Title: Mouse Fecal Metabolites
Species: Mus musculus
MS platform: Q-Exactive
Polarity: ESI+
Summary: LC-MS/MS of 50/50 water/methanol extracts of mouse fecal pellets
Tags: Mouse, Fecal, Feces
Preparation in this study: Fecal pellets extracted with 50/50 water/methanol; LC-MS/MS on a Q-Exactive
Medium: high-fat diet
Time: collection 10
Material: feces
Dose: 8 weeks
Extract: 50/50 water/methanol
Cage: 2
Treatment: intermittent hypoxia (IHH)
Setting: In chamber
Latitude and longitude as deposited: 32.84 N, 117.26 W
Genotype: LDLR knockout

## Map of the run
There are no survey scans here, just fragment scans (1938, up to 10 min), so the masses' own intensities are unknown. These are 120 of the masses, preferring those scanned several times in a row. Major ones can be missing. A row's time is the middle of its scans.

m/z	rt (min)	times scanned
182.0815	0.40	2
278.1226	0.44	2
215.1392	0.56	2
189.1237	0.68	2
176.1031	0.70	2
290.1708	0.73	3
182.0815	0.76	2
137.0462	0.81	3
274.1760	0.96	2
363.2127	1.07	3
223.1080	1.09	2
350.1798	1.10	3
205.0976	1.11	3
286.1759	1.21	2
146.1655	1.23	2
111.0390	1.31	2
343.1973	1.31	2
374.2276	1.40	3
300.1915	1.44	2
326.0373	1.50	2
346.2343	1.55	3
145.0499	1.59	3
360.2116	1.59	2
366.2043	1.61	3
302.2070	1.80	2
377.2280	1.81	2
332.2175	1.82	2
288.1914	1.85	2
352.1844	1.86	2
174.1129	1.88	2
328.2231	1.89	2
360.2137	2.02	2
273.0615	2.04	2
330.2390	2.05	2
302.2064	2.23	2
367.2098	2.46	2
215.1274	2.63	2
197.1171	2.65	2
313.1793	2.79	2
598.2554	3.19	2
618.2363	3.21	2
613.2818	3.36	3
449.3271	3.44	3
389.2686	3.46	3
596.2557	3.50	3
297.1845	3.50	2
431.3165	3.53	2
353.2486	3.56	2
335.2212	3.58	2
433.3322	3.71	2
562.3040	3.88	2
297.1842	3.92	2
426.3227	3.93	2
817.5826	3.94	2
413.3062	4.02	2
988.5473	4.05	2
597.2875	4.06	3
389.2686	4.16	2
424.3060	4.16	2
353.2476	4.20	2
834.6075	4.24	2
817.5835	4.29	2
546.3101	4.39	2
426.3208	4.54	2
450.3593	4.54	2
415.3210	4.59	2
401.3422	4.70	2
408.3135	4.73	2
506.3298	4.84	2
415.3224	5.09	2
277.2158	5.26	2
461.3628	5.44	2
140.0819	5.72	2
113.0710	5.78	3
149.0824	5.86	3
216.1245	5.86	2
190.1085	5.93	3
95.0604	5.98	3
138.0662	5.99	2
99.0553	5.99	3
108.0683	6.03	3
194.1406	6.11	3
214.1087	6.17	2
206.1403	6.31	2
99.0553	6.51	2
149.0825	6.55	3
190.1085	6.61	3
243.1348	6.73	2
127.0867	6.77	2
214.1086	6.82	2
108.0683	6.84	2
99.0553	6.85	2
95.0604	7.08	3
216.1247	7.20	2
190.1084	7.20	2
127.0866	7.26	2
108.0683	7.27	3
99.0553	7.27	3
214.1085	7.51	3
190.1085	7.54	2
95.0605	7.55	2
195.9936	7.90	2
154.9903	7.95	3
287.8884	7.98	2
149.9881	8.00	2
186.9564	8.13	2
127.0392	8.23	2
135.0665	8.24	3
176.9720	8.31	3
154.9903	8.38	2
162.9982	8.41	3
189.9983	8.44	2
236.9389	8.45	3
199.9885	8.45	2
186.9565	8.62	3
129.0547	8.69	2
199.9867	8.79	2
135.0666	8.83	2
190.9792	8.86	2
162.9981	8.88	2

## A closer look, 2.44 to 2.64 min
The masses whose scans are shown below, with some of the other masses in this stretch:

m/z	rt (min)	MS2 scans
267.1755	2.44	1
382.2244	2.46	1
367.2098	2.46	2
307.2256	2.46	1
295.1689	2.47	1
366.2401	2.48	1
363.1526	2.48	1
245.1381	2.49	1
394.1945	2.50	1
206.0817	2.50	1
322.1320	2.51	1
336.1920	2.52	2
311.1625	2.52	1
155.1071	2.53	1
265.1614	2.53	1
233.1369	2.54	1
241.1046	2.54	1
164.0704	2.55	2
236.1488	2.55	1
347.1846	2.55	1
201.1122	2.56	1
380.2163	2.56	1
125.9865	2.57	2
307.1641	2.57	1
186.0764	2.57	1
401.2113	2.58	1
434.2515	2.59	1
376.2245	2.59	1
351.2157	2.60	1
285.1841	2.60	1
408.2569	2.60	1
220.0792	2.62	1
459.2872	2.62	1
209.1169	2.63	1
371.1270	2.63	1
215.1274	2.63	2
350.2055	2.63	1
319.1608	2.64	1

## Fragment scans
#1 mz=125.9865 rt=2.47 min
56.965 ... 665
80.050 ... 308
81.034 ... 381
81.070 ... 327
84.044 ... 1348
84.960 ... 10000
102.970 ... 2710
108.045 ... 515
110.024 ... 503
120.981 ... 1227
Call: Reads as calcium adduct ion (CaC3H4NO2+). Confidence 0.65.

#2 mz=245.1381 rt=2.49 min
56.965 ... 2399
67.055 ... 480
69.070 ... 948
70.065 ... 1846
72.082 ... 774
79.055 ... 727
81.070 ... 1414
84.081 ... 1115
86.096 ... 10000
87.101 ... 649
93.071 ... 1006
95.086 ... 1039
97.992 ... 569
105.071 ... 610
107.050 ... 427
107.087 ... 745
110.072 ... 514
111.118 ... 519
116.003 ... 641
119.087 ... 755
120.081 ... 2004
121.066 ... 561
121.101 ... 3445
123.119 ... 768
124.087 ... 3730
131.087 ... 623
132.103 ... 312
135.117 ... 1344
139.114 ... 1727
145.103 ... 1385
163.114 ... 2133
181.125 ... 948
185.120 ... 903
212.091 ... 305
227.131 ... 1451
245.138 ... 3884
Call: Low-mass fragments fit 135.117 C10H15+, 121.101 C9H13+, 120.081 C8H10N+, 111.118 C8H15+, 107.087 C8H11+, 105.071 C8H9+, 95.086 C7H11+, 93.071 C7H9+, 86.096 C5H12N+, 84.081 C5H10N+, 81.070 C6H9+, 79.055 C6H7+, 72.082 C4H10N+, 70.065 C4H8N+, 69.070 C5H9+. Formula candidates: C13H17N4O+, score 0.45.

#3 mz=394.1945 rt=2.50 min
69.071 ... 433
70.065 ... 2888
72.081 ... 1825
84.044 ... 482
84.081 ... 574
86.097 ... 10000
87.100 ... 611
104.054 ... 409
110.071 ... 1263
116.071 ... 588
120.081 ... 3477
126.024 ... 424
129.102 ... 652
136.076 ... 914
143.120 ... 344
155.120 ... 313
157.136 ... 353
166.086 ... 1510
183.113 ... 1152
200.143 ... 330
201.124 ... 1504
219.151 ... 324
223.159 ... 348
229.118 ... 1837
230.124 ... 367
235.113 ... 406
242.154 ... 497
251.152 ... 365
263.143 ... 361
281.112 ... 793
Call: C19H28N3O6+; most likely C19H27N3O6 as [M+H]+. No structure assigned. Confidence 0.99.
Possible structures for C19H27N3O6 [M+H]+ (probability): Ile-Asp-Phe, CCC(C)C(N)C(=O)NC(CC(=O)O)C(=O)NC(Cc1ccccc1)C(=O)O (20%) | Leu-Asp-Phe, CC(C)CC(N)C(=O)NC(CC(=O)O)C(=O)NC(Cc1ccccc1)C(=O)O (11%) | not listed (69%)
Fragment ions: 69.071 = C5H9+ | 70.065 = C4H8N+ | 72.081 = C4H10N+ | 84.044 = C4H6NO+ | 84.081 = C5H10N+ | 86.097 = C5H12N+ | 110.071 = C5H8N3+ | 116.071 = C5H10NO2+ | 120.081 = C8H10N+ | 129.102 = C6H13N2O+ | 136.076 = C8H10NO+ | 166.086 = C9H12NO2+ | 183.113 = C9H15N2O2+ | 201.124 = C9H17N2O3+ | 229.118 = C10H17N2O4+ | 235.113 = C17H15O+ | 242.154 = C16H20NO+ | 281.112 = C13H17N2O5+

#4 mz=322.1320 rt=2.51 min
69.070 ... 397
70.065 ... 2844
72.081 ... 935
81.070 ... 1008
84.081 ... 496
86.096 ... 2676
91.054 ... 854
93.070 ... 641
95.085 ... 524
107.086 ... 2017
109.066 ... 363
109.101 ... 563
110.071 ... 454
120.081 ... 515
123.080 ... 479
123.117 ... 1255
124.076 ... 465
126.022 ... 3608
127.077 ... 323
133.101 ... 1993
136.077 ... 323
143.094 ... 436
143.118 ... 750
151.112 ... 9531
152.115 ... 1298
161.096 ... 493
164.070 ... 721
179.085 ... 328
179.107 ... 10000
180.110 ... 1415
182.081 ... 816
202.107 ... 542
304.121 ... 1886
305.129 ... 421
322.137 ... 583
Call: Ion formula probably C13H24NO6S+. Confidence 0.73.
Fragment ions: 70.065 = C4H8N+ | 72.081 = C4H10N+ | 81.070 = C6H9+ | 84.081 = C5H10N+ | 86.096 = C5H12N+ | 91.054 = C7H7+ | 93.070 = C7H9+ | 95.085 = C7H11+ | 107.086 = C8H11+ | 109.101 = C8H13+ | 120.081 = C8H10N+ | 123.080 = C8H11O+ | 123.117 = C9H15+ | 124.076 = C7H10NO+ | 126.022 = C2H8NO3S+ | 133.101 = C10H13+ | 151.112 = C10H15O+ | 161.096 = C11H13O+ | 164.070 = C9H10NO2+ | 179.107 = C11H15O2+ | 182.081 = C9H12NO3+ | 202.107 = C9H16NO4+ | 304.121 = C13H22NO5S+ (loss of H2O)

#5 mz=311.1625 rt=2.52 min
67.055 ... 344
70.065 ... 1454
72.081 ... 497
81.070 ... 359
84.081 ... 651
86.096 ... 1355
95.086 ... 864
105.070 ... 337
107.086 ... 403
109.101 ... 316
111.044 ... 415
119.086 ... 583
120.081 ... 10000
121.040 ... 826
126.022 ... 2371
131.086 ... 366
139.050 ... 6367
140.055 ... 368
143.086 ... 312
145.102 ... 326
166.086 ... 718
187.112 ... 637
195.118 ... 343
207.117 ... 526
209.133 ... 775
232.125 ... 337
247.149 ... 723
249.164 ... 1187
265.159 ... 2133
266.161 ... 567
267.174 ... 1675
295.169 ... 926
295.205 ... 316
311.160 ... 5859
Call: Mass differences fit CO2 to 267.174, CH2O2 to 265.159. Low-mass fragments fit 120.081 C8H10N+, 119.086 C9H11+, 95.086 C7H11+, 86.096 C5H12N+, 84.081 C5H10N+, 70.065 C4H8N+.

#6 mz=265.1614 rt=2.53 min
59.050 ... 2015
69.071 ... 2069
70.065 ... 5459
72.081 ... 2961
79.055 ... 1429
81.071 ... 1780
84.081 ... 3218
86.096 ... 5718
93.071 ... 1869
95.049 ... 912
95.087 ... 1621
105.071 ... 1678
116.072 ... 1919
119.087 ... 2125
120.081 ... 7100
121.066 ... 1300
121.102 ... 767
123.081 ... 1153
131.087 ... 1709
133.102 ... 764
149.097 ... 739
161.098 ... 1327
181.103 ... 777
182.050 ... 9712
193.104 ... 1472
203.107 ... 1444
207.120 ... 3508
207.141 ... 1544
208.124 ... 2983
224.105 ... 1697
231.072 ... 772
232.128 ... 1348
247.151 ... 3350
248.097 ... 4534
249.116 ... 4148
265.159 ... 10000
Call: Mass differences fit H2O to 247.151. Low-mass fragments fit 149.097 C10H13O+, 133.102 C10H13+, 121.102 C9H13+, 121.066 C8H9O+, 116.072 C5H10NO2+, 105.071 C8H9+, 95.087 C7H11+, 93.071 C7H9+, 81.071 C6H9+, 79.055 C6H7+, 69.071 C5H9+, 59.050 C3H7O+.

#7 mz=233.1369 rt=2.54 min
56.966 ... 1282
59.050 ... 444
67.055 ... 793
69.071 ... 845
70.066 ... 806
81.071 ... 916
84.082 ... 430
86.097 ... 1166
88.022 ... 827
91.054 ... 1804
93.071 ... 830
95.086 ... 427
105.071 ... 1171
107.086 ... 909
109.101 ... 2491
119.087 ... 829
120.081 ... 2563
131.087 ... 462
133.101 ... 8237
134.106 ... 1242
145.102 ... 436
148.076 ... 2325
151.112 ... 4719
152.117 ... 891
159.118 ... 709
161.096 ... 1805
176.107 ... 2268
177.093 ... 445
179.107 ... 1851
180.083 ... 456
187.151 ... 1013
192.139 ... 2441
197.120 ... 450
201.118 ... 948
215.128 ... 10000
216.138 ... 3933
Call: Mass differences fit H2O to 215.128. Low-mass fragments fit 133.101 C10H13+, 120.081 C8H10N+, 109.101 C8H13+, 107.086 C8H11+, 105.071 C8H9+, 93.071 C7H9+, 91.054 C7H7+, 86.097 C5H12N+, 81.071 C6H9+, 70.066 C4H8N+, 69.071 C5H9+, 67.055 C5H7+.

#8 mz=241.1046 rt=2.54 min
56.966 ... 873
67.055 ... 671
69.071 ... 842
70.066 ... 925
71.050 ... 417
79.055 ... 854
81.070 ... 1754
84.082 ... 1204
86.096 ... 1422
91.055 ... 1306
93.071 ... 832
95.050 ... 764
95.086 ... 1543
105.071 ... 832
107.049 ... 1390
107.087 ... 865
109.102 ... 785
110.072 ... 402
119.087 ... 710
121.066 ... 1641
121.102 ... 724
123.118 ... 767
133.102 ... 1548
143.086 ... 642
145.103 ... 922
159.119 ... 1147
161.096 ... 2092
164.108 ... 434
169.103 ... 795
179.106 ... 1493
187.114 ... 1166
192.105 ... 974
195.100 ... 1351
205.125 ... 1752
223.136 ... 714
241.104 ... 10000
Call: Mass differences fit CH2O2 to 195.100. Low-mass fragments fit 143.086 C11H11+, 109.102 C8H13+, 105.071 C8H9+, 95.086 C7H11+, 91.055 C7H7+, 86.096 C5H12N+, 81.070 C6H9+, 79.055 C6H7+, 69.071 C5H9+, 67.055 C5H7+.

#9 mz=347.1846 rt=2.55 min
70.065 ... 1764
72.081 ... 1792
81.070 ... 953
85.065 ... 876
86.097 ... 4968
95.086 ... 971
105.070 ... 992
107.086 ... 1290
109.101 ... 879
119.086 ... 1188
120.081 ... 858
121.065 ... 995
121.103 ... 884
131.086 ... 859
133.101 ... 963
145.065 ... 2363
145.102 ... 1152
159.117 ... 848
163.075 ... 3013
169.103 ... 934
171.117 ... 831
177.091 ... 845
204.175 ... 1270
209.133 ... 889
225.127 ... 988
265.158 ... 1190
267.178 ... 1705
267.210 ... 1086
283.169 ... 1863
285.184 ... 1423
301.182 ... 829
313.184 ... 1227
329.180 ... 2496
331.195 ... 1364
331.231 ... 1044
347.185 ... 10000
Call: Mass differences fit CH2O2 + H2O to 283.169. Low-mass fragments fit 171.117 C13H15+, 159.117 C12H15+, 145.102 C11H13+, 133.101 C10H13+, 131.086 C10H11+, 120.081 C8H10N+, 119.086 C9H11+, 109.101 C8H13+, 107.086 C8H11+, 105.070 C8H9+, 95.086 C7H11+, 86.097 C5H12N+, 81.070 C6H9+, 72.081 C4H10N+, 70.065 C4H8N+.

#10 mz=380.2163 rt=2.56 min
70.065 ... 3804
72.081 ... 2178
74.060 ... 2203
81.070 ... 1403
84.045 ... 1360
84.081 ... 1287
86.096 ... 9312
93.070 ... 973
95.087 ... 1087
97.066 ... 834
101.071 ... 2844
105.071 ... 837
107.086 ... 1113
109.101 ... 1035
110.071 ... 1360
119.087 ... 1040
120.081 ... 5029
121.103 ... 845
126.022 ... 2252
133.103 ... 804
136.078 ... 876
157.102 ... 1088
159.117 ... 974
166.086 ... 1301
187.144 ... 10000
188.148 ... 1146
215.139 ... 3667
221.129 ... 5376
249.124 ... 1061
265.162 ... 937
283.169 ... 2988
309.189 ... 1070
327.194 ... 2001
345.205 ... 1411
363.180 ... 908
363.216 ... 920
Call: [M+H]+ of C19H29N3O5; a weak lead is Thr-Ile-Phe, CCC(C)C(NC(=O)C(N)C(C)O)C(=O)NC(Cc1ccccc1)C(=O)O or something close to it. Confidence 0.51.
Fragment ions: 70.065 = C4H8N+ | 72.081 = C4H10N+ | 74.060 = C3H8NO+ | 81.070 = C6H9+ | 84.045 = C4H6NO+ | 84.081 = C5H10N+ | 86.096 = C5H12N+ | 93.070 = C7H9+ | 95.087 = C7H11+ | 97.066 = C6H9O+ | 101.071 = C4H9N2O+ | 105.071 = C8H9+ | 107.086 = C8H11+ | 109.101 = C8H13+ | 110.071 = C5H8N3+ | 120.081 = C8H10N+ | 157.102 = C12H13+ | 159.117 = C12H15+ | 166.086 = C9H12NO2+ | 187.144 = C9H19N2O2+ | 215.139 = C10H19N2O3+ | 221.129 = C12H17N2O2+ | 249.124 = C13H17N2O3+ | 283.169 = C17H21N3O+• | 345.205 = C19H27N3O3+•

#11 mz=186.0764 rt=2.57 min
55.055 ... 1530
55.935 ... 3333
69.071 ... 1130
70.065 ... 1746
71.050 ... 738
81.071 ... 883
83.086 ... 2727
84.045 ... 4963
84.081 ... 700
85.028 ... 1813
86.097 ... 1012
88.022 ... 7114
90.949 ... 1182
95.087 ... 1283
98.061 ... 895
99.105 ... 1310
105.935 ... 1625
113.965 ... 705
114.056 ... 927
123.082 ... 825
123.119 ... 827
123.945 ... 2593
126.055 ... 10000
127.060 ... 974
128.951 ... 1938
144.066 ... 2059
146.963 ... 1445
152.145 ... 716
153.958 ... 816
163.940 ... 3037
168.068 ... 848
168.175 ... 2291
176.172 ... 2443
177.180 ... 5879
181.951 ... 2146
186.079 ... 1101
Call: Ion formula probably C8H12NO4+. Much of the strong signal is not assigned to this ion.

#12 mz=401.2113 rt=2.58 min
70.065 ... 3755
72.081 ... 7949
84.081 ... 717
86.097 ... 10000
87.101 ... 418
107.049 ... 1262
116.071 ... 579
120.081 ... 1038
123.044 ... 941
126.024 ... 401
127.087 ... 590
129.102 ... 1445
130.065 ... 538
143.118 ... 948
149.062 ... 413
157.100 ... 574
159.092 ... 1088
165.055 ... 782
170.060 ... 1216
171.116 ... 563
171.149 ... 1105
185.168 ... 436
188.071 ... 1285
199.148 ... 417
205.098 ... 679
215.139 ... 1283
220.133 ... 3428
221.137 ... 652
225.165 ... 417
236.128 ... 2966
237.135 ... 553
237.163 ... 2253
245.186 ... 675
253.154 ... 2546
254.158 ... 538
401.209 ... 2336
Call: Low-mass fragments fit 159.092 C10H11N2+, 130.065 C9H8N+, 120.081 C8H10N+, 116.071 C5H10NO2+, 86.097 C5H12N+, 84.081 C5H10N+, 72.081 C4H10N+, 70.065 C4H8N+. Formula candidates: C19H33N2O5S+, score 0.09.

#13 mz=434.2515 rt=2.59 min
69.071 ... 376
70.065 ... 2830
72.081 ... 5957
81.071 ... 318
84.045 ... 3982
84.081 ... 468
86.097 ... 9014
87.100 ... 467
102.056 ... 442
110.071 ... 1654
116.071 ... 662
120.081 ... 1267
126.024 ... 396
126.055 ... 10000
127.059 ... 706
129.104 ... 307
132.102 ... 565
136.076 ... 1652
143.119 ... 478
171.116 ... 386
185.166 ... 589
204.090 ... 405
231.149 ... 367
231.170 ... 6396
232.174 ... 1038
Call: C19H36N3O8+; most likely C19H35N3O8 as [M+H]+. No structure assigned. Confidence 0.87.
Fragment ions: 70.065 = C4H8N+ | 72.081 = C4H10N+ | 84.045 = C4H6NO+ | 84.081 = C5H10N+ | 86.097 = C5H12N+ | 102.056 = C4H8NO2+ | 110.071 = C5H8N3+ | 116.071 = C5H10NO2+ | 120.081 = C8H10N+ | 126.055 = C6H8NO2+ | 132.102 = C6H14NO2+ | 136.076 = C8H10NO+ | 143.119 = C7H15N2O+ | 185.166 = C10H21N2O+ | 231.170 = C11H23N2O3+

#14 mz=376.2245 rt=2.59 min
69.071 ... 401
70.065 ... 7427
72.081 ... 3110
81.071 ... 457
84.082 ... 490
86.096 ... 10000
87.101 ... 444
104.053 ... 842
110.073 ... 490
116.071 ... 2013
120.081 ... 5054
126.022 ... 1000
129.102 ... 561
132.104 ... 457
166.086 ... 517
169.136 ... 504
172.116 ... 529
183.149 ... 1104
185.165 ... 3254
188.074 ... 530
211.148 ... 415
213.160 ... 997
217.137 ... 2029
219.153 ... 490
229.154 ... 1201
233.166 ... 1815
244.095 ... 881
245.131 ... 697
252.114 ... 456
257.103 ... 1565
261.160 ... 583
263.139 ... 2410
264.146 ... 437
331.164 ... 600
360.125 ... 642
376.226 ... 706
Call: C20H30N3O4+; most likely C20H29N3O4 as [M+H]+. No structure assigned. Confidence 0.71.
Fragment ions: 69.071 = C5H9+ | 70.065 = C4H8N+ | 72.081 = C4H10N+ | 81.071 = C6H9+ | 84.082 = C5H10N+ | 86.096 = C5H12N+ | 116.071 = C5H10NO2+ | 120.081 = C8H10N+ | 129.102 = C6H13N2O+ | 166.086 = C9H12NO2+ | 183.149 = C10H19N2O+ | 185.165 = C10H21N2O+ | 211.148 = C16H19+ | 213.160 = C11H21N2O2+ | 229.154 = C11H21N2O3+ | 233.166 = C14H21N2O+ | 244.095 = C14H14NO3+ | 245.131 = C19H17+ | 257.103 = C15H15NO3+• | 261.160 = C15H21N2O2+ | 263.139 = C14H19N2O3+ | 331.164 = C18H23N2O4+ (loss of C2H7N) | 376.226 = precursor

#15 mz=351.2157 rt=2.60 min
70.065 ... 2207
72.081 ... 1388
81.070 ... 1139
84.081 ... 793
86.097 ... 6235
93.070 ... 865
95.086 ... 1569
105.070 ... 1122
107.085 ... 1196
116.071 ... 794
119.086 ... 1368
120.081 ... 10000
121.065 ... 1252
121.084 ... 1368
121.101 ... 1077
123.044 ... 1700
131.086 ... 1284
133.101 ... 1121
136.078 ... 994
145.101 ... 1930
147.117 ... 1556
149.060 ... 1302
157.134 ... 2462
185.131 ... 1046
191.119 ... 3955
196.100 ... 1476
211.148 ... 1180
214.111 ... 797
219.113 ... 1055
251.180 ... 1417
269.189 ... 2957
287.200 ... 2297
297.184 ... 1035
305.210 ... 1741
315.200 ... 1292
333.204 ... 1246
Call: Mass differences fit H2O to 333.204, CH2O2 to 305.210, 3 H2O to 297.184, CH2O2 + H2O to 287.200. Low-mass fragments fit 147.117 C11H15+, 145.101 C11H13+, 133.101 C10H13+, 131.086 C10H11+, 121.101 C9H13+, 120.081 C8H10N+, 119.086 C9H11+, 116.071 C5H10NO2+, 107.085 C8H11+, 105.070 C8H9+, 95.086 C7H11+, 93.070 C7H9+, 86.097 C5H12N+, 84.081 C5H10N+, 81.070 C6H9+, 72.081 C4H10N+, 70.065 C4H8N+.

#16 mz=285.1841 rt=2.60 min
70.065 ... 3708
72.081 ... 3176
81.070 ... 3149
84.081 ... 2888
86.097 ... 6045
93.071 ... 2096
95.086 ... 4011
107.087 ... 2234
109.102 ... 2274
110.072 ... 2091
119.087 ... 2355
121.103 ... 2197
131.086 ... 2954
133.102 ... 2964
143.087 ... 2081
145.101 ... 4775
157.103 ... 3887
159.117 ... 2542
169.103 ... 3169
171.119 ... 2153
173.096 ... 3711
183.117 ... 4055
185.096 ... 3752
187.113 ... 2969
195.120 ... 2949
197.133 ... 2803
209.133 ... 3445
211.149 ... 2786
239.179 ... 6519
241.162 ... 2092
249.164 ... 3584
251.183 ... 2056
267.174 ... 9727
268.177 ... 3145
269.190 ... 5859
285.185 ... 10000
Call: Mass differences fit H2O to 267.174, 2 H2O to 249.164, CH2O2 to 239.179. Low-mass fragments fit 159.117 C12H15+, 145.101 C11H13+, 143.087 C11H11+, 133.102 C10H13+, 131.086 C10H11+, 109.102 C8H13+, 107.087 C8H11+, 95.086 C7H11+, 93.071 C7H9+, 86.097 C5H12N+, 84.081 C5H10N+, 81.070 C6H9+, 72.081 C4H10N+, 70.065 C4H8N+.

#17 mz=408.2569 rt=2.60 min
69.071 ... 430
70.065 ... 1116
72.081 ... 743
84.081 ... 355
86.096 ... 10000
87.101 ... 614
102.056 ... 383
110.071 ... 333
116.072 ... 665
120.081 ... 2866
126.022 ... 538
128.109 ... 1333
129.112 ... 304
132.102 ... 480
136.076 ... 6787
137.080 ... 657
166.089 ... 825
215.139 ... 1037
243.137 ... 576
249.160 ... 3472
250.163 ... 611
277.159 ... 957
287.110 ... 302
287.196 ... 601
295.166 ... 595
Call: Low-mass fragments fit 120.081 C8H10N+, 86.096 C5H12N+, 72.081 C4H10N+, 70.065 C4H8N+.

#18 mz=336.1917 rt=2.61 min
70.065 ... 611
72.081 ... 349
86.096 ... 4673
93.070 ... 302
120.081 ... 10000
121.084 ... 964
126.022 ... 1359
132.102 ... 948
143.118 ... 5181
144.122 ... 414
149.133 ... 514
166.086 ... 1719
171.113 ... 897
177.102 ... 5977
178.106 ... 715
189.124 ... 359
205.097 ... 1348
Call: [M+H]+ of C17H25N3O4; a weak lead is Gly-Leu-Phe, CC(C)CC(NC(=O)CN)C(=O)NC(Cc1ccccc1)C(=O)O or something close to it. Confidence 0.52.
Possible structures for C17H25N3O4 [M+H]+ (probability): Gly-Leu-Phe, CC(C)CC(NC(=O)CN)C(=O)NC(Cc1ccccc1)C(=O)O (29%) | Gly-Phe-Leu, CC(C)CC(NC(=O)C(Cc1ccccc1)NC(=O)CN)C(=O)O (5%) | Gly-Phe-Ile, CCC(C)C(NC(=O)C(Cc1ccccc1)NC(=O)CN)C(=O)O (5%) | Gly-Ile-Phe, CCC(C)C(NC(=O)CN)C(=O)NC(Cc1ccccc1)C(=O)O (5%) | not listed (56%)
Fragment ions: 70.065 = C4H8N+ | 86.096 = C5H12N+ | 120.081 = C8H10N+ | 132.102 = C6H14NO2+ | 143.118 = C7H15N2O+ | 149.133 = C11H17+ | 166.086 = C9H12NO2+ | 171.113 = C8H15N2O2+ | 177.102 = C10H13N2O+ | 205.097 = C11H13N2O2+

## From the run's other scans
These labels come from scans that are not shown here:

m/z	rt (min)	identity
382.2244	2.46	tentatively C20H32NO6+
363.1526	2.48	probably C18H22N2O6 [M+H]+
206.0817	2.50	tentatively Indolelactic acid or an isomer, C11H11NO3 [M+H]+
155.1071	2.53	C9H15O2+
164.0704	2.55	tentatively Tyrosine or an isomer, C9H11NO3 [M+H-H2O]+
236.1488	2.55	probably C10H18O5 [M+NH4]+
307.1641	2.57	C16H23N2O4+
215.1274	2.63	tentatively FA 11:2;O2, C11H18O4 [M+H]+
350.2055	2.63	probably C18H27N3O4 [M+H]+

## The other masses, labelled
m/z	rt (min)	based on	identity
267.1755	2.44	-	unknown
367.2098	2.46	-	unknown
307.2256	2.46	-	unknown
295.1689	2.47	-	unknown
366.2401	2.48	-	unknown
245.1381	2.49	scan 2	unknown
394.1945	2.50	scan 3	probably C19H27N3O6 [M+H]+
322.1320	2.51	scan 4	tentatively C13H24NO6S+
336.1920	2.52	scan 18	tentatively Gly-Leu-Phe or an isomer, C17H25N3O4 [M+H]+
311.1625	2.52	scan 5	unknown
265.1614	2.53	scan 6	unknown
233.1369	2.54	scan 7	unknown
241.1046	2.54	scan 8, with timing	probably [M+Na]+ of the molecule that gives 236.1488 (C10H18O5)
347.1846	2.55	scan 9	unknown
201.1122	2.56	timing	probably [M+H-H2O]+ of the molecule that gives 236.1488 (C10H18O5)
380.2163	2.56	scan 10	tentatively Thr-Ile-Phe or an isomer, C19H29N3O5 [M+H]+
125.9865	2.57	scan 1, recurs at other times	probably a calcium adduct ion (perhaps background, or a peak's tail)
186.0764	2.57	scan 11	tentatively C8H12NO4+ (the spectrum may be mixed)
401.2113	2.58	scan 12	unknown
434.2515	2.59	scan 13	probably C19H35N3O8 [M+H]+
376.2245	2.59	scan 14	probably C20H29N3O4 [M+H]+
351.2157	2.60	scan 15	unknown
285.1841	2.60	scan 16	unknown
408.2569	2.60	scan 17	unknown
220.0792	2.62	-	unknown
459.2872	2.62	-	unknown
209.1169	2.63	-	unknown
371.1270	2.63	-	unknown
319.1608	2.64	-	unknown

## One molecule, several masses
- At 2.55 min, 3 masses probably come from one molecule, C10H18O5: 236.1488 [M+NH4]+, 241.1046 [M+Na]+ and 201.1122 [M+H-H2O]+.